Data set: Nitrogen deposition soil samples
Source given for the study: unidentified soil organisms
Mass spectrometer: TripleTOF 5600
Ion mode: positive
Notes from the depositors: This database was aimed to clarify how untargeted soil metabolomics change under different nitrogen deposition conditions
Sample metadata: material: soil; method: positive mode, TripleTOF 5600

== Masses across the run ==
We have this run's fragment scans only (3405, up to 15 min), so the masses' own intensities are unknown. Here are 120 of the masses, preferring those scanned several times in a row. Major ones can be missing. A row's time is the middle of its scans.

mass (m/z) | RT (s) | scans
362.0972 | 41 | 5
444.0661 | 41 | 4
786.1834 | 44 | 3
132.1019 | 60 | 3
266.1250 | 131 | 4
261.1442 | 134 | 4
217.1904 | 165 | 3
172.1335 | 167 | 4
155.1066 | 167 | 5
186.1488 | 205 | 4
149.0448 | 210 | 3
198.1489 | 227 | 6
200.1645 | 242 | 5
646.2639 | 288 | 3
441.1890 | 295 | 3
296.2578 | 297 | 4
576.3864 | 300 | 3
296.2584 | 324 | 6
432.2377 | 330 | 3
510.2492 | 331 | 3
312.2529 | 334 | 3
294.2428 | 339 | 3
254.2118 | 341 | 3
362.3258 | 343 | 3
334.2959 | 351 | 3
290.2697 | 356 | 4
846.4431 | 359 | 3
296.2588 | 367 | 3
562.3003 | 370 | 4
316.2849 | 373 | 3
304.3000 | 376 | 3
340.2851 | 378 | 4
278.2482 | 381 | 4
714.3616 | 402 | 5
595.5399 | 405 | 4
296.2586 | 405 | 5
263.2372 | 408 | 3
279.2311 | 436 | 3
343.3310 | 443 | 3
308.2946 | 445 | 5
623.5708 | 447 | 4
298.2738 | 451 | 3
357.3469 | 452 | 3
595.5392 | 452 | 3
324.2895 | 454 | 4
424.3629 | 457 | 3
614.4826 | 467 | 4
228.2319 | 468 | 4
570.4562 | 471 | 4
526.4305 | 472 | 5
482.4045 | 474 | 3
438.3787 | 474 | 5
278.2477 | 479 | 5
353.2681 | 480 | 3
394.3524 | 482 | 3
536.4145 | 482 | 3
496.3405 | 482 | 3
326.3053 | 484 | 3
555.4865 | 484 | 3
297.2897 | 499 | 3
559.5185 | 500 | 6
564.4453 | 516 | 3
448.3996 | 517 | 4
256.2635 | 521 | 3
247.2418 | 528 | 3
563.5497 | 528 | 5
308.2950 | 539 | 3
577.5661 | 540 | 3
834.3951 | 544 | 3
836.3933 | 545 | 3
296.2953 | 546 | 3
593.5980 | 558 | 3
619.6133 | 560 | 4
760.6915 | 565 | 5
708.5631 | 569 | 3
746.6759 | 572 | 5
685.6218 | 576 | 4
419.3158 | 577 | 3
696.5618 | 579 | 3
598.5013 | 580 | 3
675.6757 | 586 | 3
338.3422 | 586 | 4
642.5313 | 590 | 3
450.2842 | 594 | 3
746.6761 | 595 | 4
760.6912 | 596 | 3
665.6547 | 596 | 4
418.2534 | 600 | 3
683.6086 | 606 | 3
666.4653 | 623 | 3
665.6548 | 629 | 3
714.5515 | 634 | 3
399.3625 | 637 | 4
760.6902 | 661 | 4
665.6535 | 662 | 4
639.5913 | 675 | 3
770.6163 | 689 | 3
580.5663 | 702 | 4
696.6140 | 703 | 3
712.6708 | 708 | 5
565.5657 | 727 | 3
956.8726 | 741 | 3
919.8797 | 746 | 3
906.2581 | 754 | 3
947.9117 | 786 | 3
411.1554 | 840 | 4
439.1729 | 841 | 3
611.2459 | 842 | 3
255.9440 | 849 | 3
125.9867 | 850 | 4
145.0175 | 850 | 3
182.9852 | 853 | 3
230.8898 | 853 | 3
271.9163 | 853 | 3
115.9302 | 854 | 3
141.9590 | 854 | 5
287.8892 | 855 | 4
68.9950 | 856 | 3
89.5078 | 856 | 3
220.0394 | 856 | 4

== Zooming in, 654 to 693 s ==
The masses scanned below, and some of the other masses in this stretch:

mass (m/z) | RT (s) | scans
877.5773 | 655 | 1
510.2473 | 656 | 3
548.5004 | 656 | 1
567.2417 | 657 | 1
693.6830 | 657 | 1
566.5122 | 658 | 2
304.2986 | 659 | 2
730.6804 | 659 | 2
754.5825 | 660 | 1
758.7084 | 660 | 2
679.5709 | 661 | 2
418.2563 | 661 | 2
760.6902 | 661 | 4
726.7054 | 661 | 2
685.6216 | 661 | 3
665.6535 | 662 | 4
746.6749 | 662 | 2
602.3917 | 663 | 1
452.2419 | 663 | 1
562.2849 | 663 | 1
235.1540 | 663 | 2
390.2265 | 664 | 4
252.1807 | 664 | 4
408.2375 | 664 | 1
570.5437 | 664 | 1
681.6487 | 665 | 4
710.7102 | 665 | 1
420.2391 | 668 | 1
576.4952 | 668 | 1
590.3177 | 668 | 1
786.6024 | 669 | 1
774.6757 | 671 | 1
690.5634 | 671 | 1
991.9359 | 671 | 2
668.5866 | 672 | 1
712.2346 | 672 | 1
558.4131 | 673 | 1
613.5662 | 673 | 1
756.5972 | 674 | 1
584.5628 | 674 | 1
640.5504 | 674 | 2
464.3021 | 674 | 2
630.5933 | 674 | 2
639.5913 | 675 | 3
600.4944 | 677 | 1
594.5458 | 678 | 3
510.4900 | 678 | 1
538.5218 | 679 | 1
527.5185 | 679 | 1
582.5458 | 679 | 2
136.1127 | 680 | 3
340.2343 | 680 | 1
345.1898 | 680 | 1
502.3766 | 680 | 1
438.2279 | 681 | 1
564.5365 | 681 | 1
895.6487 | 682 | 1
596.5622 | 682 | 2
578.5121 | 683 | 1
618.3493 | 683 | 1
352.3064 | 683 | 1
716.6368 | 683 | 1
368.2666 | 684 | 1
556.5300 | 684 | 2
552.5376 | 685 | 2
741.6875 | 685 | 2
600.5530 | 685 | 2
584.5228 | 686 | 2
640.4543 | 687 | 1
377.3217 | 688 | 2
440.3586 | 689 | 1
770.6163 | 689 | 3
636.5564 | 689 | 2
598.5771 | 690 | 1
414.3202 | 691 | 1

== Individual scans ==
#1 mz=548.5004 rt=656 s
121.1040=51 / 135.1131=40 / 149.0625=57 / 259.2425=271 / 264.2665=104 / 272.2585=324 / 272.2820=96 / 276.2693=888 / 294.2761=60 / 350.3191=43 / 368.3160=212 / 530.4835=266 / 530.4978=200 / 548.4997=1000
Assigned ions: 530.4978 C35H64NO2+, 368.3160 C22H42NO3+, 276.2693 C19H34N+, 272.2585 C16H34NO2+, 264.2665 C18H34N+, 259.2425 C19H31+. Composition C35H66NO3+; not identified further. Likely class: Sphingolipids.

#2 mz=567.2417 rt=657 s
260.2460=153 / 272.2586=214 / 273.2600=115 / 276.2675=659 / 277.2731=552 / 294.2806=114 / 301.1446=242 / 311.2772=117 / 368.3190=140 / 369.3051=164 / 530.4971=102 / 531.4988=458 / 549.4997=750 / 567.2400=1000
Formula: undetermined. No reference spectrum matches.

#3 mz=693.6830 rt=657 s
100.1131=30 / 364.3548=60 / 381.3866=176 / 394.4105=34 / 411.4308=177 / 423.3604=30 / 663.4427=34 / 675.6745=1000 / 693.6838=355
Best ion formula, uncertain: C44H89N2O3+.

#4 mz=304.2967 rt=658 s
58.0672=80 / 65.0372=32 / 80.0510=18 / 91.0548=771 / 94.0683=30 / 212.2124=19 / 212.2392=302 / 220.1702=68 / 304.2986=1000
Fragment formulas: 212.2392 C14H30N+, 91.0548 C7H7+, 65.0372 C5H5+. Benzododecinium, CCCCCCCCCCCC[N+](C)(C)Cc1ccccc1 or a close isomer (C21H38N, [M]+). Likely class: Benzene and substituted derivatives.
Possible structures for C21H38N [M]+ (probability): Benzododecinium, CCCCCCCCCCCC[N+](C)(C)Cc1ccccc1: 0.48; not listed: 0.52

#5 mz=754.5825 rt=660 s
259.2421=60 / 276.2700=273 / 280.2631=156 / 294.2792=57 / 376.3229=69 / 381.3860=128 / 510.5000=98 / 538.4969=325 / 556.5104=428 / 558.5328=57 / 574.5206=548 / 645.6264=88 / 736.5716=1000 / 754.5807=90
Assigned product ions: 736.5716 C43H78NO8+, 574.5206 C37H68NO3+, 556.5104 C37H66NO2+, 376.3229 C24H42NO2+, 280.2631 C18H34NO+, 276.2700 C19H34N+. [M+H]+ of HexCer 37:3;O3, C43H79NO9.

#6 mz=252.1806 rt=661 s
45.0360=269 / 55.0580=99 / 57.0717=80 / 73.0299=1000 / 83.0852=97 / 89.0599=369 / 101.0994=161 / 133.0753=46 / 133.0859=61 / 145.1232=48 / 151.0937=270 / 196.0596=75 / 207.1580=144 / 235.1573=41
Composition C11H26NO5+; not identified further. Another ion of the same compound would help confirm this.

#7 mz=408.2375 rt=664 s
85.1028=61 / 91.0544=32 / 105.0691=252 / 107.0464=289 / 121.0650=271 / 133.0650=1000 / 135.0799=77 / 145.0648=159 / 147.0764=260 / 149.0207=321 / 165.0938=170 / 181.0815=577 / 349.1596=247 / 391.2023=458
Likely formula C22H30O6 ([M+NH4]+, ion C22H34NO6+).

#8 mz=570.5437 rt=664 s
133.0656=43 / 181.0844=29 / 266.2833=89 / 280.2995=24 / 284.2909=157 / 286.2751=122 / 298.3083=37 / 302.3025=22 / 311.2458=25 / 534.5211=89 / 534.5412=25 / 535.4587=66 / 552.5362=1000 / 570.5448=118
Assigned product ions: 552.5362 C35H70NO3+, 286.2751 C17H36NO2+. [M+H]+ of Cer 35:0;O3, C35H71NO4.

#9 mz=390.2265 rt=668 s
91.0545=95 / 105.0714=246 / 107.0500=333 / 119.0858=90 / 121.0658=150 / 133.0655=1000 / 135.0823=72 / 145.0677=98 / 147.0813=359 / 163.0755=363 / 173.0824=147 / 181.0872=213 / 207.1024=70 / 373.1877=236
Peaks explained: 163.0755 C10H11O2+, 147.0813 C10H11O+, 133.0655 C9H9O+, 107.0500 C7H7O+. Composition C22H32NO5+; not identified further.

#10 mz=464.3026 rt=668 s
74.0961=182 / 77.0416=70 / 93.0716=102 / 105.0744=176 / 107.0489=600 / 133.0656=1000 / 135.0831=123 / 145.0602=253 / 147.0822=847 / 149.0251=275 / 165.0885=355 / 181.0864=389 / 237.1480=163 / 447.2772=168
Fragment formulas: 181.0864 C10H13O3+, 133.0656 C9H9O+, 107.0489 C7H7O+. Composition C26H42NO6+; not identified further.

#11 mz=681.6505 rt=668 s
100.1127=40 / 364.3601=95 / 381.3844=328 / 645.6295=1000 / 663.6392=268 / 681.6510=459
Fragment formulas: 663.6392 C42H83N2O3+, 645.6295 C42H81N2O2+, 381.3844 C24H49N2O+. Likely formula C42H84N2O4 ([M+H]+, ion C42H85N2O4+). Likely class: Fatty Acyls.
Possible structures for C42H84N2O4 [M+H]+ (probability): CCCCCCC(O)CCCCCCCCCCC(=O)NCCCCCCNC(=O)CCCCCCCCCCC(O)CCCCCC: 0.46; CCCCCCCCC(O)CCCCCCCCC(=O)NCCCCCCNC(=O)CCCCCCCCC(O)CCCCCCCC: 0.05; not listed: 0.49

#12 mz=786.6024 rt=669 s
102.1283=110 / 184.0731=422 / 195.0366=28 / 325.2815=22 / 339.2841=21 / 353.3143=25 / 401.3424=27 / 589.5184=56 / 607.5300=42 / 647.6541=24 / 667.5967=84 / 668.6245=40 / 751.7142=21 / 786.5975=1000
Peaks explained: 607.5300 C38H71O5+, 589.5184 C38H69O4+, 401.3424 C27H45O2+, 184.0731 C5H15NO4P+, 102.1283 C6H16N+. [M+H]+ of PC 36:2, C44H84NO8P (rule-based lipid annotation).

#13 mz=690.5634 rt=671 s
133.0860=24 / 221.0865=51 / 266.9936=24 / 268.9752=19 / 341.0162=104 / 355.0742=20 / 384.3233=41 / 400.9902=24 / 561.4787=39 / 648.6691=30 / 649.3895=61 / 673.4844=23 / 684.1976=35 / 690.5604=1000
Formula: undetermined. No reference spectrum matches.

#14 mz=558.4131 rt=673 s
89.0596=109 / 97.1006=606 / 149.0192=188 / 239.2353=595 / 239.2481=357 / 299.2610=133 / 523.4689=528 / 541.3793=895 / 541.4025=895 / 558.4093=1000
Fragments with one fitting formula: 97.1006 C7H13+, 89.0596 C4H9O2+. Formula: undetermined. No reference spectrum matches.

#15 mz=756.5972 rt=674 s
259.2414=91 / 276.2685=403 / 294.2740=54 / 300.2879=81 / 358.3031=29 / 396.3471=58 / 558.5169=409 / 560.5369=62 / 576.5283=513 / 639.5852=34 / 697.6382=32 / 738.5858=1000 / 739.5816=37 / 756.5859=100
Peaks explained: 738.5858 C43H80NO8+, 560.5369 C37H70NO2+, 396.3471 C24H46NO3+, 300.2879 C18H38NO2+, 276.2685 C19H34N+, 259.2414 C19H31+. Likely formula C43H81NO9 ([M+H]+, ion C43H82NO9+). Likely class: Sphingolipids.

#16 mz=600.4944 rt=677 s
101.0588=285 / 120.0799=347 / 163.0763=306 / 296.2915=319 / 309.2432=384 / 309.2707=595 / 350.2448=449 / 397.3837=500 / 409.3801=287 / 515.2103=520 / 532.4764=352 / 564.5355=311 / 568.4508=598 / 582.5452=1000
Formula: undetermined. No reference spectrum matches.

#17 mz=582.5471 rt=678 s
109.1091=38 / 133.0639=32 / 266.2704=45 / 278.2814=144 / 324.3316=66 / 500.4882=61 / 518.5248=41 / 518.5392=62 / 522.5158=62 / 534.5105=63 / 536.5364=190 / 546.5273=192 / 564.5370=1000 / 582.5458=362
Fragments: 564.5370 C36H70NO3+, 546.5273 C36H68NO2+, 536.5364 C35H70NO2+. Likely formula C36H71NO4 ([M+H]+, ion C36H72NO4+).

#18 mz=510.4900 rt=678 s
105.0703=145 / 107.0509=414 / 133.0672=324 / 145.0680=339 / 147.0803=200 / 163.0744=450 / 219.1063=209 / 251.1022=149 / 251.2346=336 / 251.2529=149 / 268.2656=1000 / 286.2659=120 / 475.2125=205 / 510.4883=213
Best ion formula, uncertain: C32H64NO3+. Another ion of the same compound would help confirm this.

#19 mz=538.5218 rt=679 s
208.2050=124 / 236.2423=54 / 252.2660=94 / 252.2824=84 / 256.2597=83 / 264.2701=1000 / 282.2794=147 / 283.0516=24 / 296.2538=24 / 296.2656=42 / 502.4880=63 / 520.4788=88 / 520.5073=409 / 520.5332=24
Assigned ions: 520.5073 C34H66NO2+, 282.2794 C18H36NO+, 264.2701 C18H34N+. Level 3: Cer 18:1;O2/16:0 | C34H67NO3 | [M+H]+.

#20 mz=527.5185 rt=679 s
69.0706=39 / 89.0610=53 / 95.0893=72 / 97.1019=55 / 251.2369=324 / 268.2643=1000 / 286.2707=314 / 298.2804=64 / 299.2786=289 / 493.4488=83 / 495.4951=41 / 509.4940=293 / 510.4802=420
Best ion formula, uncertain: C32H67N2O3+. This scan alone may not settle the call.

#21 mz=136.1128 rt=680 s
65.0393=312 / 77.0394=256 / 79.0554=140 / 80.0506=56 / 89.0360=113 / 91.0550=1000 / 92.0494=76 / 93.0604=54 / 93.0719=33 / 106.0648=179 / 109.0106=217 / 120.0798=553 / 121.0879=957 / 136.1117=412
Assigned product ions: 120.0798 C8H10N+, 91.0550 C7H7+, 77.0394 C6H5+, 65.0393 C5H5+. Composition C9H14N+; not identified further.

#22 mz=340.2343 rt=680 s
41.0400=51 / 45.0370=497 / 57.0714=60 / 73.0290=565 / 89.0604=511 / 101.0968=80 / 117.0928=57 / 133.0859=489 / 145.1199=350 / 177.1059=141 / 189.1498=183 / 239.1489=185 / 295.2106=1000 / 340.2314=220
Assigned product ions: 295.2106 C14H31O6+, 239.1489 C10H23O6+, 189.1498 C10H21O3+, 133.0859 C6H13O3+, 89.0604 C4H9O2+, 73.0290 C3H5O2+. Likely formula C15H30O7 ([M+NH4]+, ion C15H34NO7+).
Possible structures for C15H30O7 [M+NH4]+ (probability): CCCCOCCOCCOCCOCCOCCOC=O (in silico): 0.23; not listed: 0.77

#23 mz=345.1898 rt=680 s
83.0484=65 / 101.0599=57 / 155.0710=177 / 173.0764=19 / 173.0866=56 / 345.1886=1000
Comes out with scan 22, and together they fit one molecule, C15H30O7, as [M+NH4]+ there and [M+Na]+ here. The ion is then C15H30NaO7+.

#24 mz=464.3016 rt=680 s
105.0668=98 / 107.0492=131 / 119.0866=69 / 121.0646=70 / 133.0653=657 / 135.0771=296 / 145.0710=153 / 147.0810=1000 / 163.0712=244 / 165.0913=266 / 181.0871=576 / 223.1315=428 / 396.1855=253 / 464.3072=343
Fragments: 147.0810 C10H11O+, 133.0653 C9H9O+. Composition C26H42NO6+; not identified further.

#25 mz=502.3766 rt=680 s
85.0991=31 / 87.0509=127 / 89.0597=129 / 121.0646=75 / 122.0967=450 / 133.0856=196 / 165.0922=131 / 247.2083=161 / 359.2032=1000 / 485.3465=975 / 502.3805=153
Neutral losses: NH3 to 485.3465. Formula candidates: C27H52NO7+, score 0.51. The first would be C27H48O7 as [M+NH4]+. Under C27H52NO7+: assigned product ions: 485.3465 C27H49O7+, 359.2032 C18H31O7+, 165.0922 C10H13O2+, 121.0646 C8H9O+. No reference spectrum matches.

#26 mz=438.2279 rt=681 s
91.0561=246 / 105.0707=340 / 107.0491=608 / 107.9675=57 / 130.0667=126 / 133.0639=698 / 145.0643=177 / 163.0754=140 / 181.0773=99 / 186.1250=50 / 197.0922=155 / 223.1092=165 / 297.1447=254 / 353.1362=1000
Peaks explained: 353.1362 C21H21O5+, 133.0639 C9H9O+, 107.0491 C7H7O+. Best ion formula, uncertain: C26H32NO5+.

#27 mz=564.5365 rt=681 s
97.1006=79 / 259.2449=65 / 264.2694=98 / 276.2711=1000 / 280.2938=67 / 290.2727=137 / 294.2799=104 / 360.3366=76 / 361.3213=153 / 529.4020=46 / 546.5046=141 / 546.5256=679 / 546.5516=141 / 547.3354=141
Neutral losses: H2O to 546.5256. Fragments: 546.5256 C36H68NO2+, 294.2799 C19H36NO+. Composition C36H70NO3+; not identified further.

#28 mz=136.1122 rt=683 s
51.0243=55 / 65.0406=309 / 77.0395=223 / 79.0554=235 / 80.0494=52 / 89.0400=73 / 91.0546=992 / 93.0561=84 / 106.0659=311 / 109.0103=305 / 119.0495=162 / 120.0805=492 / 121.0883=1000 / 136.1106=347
Composition C9H14N+; not identified further.

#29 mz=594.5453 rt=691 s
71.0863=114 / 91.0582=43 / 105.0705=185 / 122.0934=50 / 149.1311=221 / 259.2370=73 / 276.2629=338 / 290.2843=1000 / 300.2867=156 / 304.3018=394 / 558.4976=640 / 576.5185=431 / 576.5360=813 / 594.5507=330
Neutral losses: H2O to 576.5360. Peaks explained: 576.5360 C37H70NO3+, 304.3018 C21H38N+, 300.2867 C18H38NO2+, 290.2843 C20H36N+, 149.1311 C11H17+, 105.0705 C8H9+. Likely the lipid Cer 37:2;O3 (C37H71NO4, [M+H]+).

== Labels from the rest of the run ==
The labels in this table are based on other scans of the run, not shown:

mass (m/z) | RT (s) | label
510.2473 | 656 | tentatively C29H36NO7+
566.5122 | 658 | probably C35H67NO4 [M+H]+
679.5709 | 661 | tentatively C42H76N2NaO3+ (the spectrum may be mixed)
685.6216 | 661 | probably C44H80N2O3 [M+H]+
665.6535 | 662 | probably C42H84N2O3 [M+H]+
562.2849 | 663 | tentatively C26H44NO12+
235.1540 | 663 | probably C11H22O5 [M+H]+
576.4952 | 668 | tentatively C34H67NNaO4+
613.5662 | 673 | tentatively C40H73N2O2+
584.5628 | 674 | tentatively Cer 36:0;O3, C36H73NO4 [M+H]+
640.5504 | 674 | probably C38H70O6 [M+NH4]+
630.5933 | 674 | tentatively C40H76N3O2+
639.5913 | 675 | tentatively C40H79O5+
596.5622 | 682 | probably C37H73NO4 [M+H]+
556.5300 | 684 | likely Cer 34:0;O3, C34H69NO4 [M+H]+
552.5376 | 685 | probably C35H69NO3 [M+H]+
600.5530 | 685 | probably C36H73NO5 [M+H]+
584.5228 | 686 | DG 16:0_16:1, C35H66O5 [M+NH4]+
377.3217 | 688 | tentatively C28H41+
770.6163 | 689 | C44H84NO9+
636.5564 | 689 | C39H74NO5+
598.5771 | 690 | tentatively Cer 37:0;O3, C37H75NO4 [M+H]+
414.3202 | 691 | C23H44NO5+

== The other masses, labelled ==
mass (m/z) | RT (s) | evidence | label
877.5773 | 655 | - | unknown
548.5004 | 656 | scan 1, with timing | probably [M+H-H2O]+ of the molecule that gives 566.5122 (C35H67NO4)
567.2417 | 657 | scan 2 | unknown
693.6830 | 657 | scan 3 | tentatively C44H89N2O3+
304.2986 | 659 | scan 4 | Benzododecinium or an isomer, C21H38N [M]+, usually a lab contaminant
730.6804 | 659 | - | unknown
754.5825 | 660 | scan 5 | HexCer 37:3;O3, C43H79NO9 [M+H]+
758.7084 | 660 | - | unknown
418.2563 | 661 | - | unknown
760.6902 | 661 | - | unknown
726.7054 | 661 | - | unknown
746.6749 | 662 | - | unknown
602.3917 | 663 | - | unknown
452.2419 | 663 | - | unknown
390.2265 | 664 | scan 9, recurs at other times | C22H32NO5+ (perhaps background, or a peak's tail)
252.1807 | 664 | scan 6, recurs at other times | probably C11H26NO5+ (perhaps background, or a peak's tail)
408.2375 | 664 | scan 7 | probably C22H30O6 [M+NH4]+
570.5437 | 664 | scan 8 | Cer 35:0;O3, C35H71NO4 [M+H]+
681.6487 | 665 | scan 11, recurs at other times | probably C42H84N2O4 [M+H]+ (perhaps background, or a peak's tail)
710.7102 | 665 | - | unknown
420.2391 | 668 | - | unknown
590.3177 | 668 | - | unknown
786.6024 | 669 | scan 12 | PC 36:2, C44H84NO8P [M+H]+
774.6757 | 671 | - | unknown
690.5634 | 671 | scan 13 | unknown
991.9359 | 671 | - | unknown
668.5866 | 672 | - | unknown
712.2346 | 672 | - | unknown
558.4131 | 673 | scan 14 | unknown
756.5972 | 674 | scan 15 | probably C43H81NO9 [M+H]+
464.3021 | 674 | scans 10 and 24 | C26H42NO6+
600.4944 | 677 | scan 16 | unknown
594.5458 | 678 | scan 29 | likely Cer 37:2;O3, C37H71NO4 [M+H]+
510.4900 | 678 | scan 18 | tentatively C32H64NO3+
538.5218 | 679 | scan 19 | Cer 18:1;O2/16:0, C34H67NO3 [M+H]+
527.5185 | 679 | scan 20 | tentatively C32H67N2O3+
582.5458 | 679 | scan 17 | probably C36H71NO4 [M+H]+
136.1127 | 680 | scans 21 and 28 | C9H14N+
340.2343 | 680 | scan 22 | probably C15H30O7 [M+NH4]+
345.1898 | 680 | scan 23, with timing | probably [M+Na]+ of the molecule that gives 340.2343 (C15H30O7)
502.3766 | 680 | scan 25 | unknown
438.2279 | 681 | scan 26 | tentatively C26H32NO5+
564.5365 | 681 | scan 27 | probably C36H70NO3+
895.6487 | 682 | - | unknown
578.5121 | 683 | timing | probably [M+Na]+ of the molecule that gives 556.5300 (likely Cer 34:0;O3)
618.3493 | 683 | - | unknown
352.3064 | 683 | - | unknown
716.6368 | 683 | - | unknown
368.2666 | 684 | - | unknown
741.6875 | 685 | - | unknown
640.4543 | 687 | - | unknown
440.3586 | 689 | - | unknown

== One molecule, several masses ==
- At 658 s, 2 masses probably come from one molecule, C35H67NO4: 566.5122 [M+H]+ and 548.5004 [M+H-H2O]+.
- At 680 s, 2 masses probably come from one molecule, C15H30O7: 340.2343 [M+NH4]+ and 345.1898 [M+Na]+.
- At 684 s, 2 masses probably come from one molecule, likely Cer 34:0;O3 (C34H69NO4): 556.5300 [M+H]+ and 578.5121 [M+Na]+.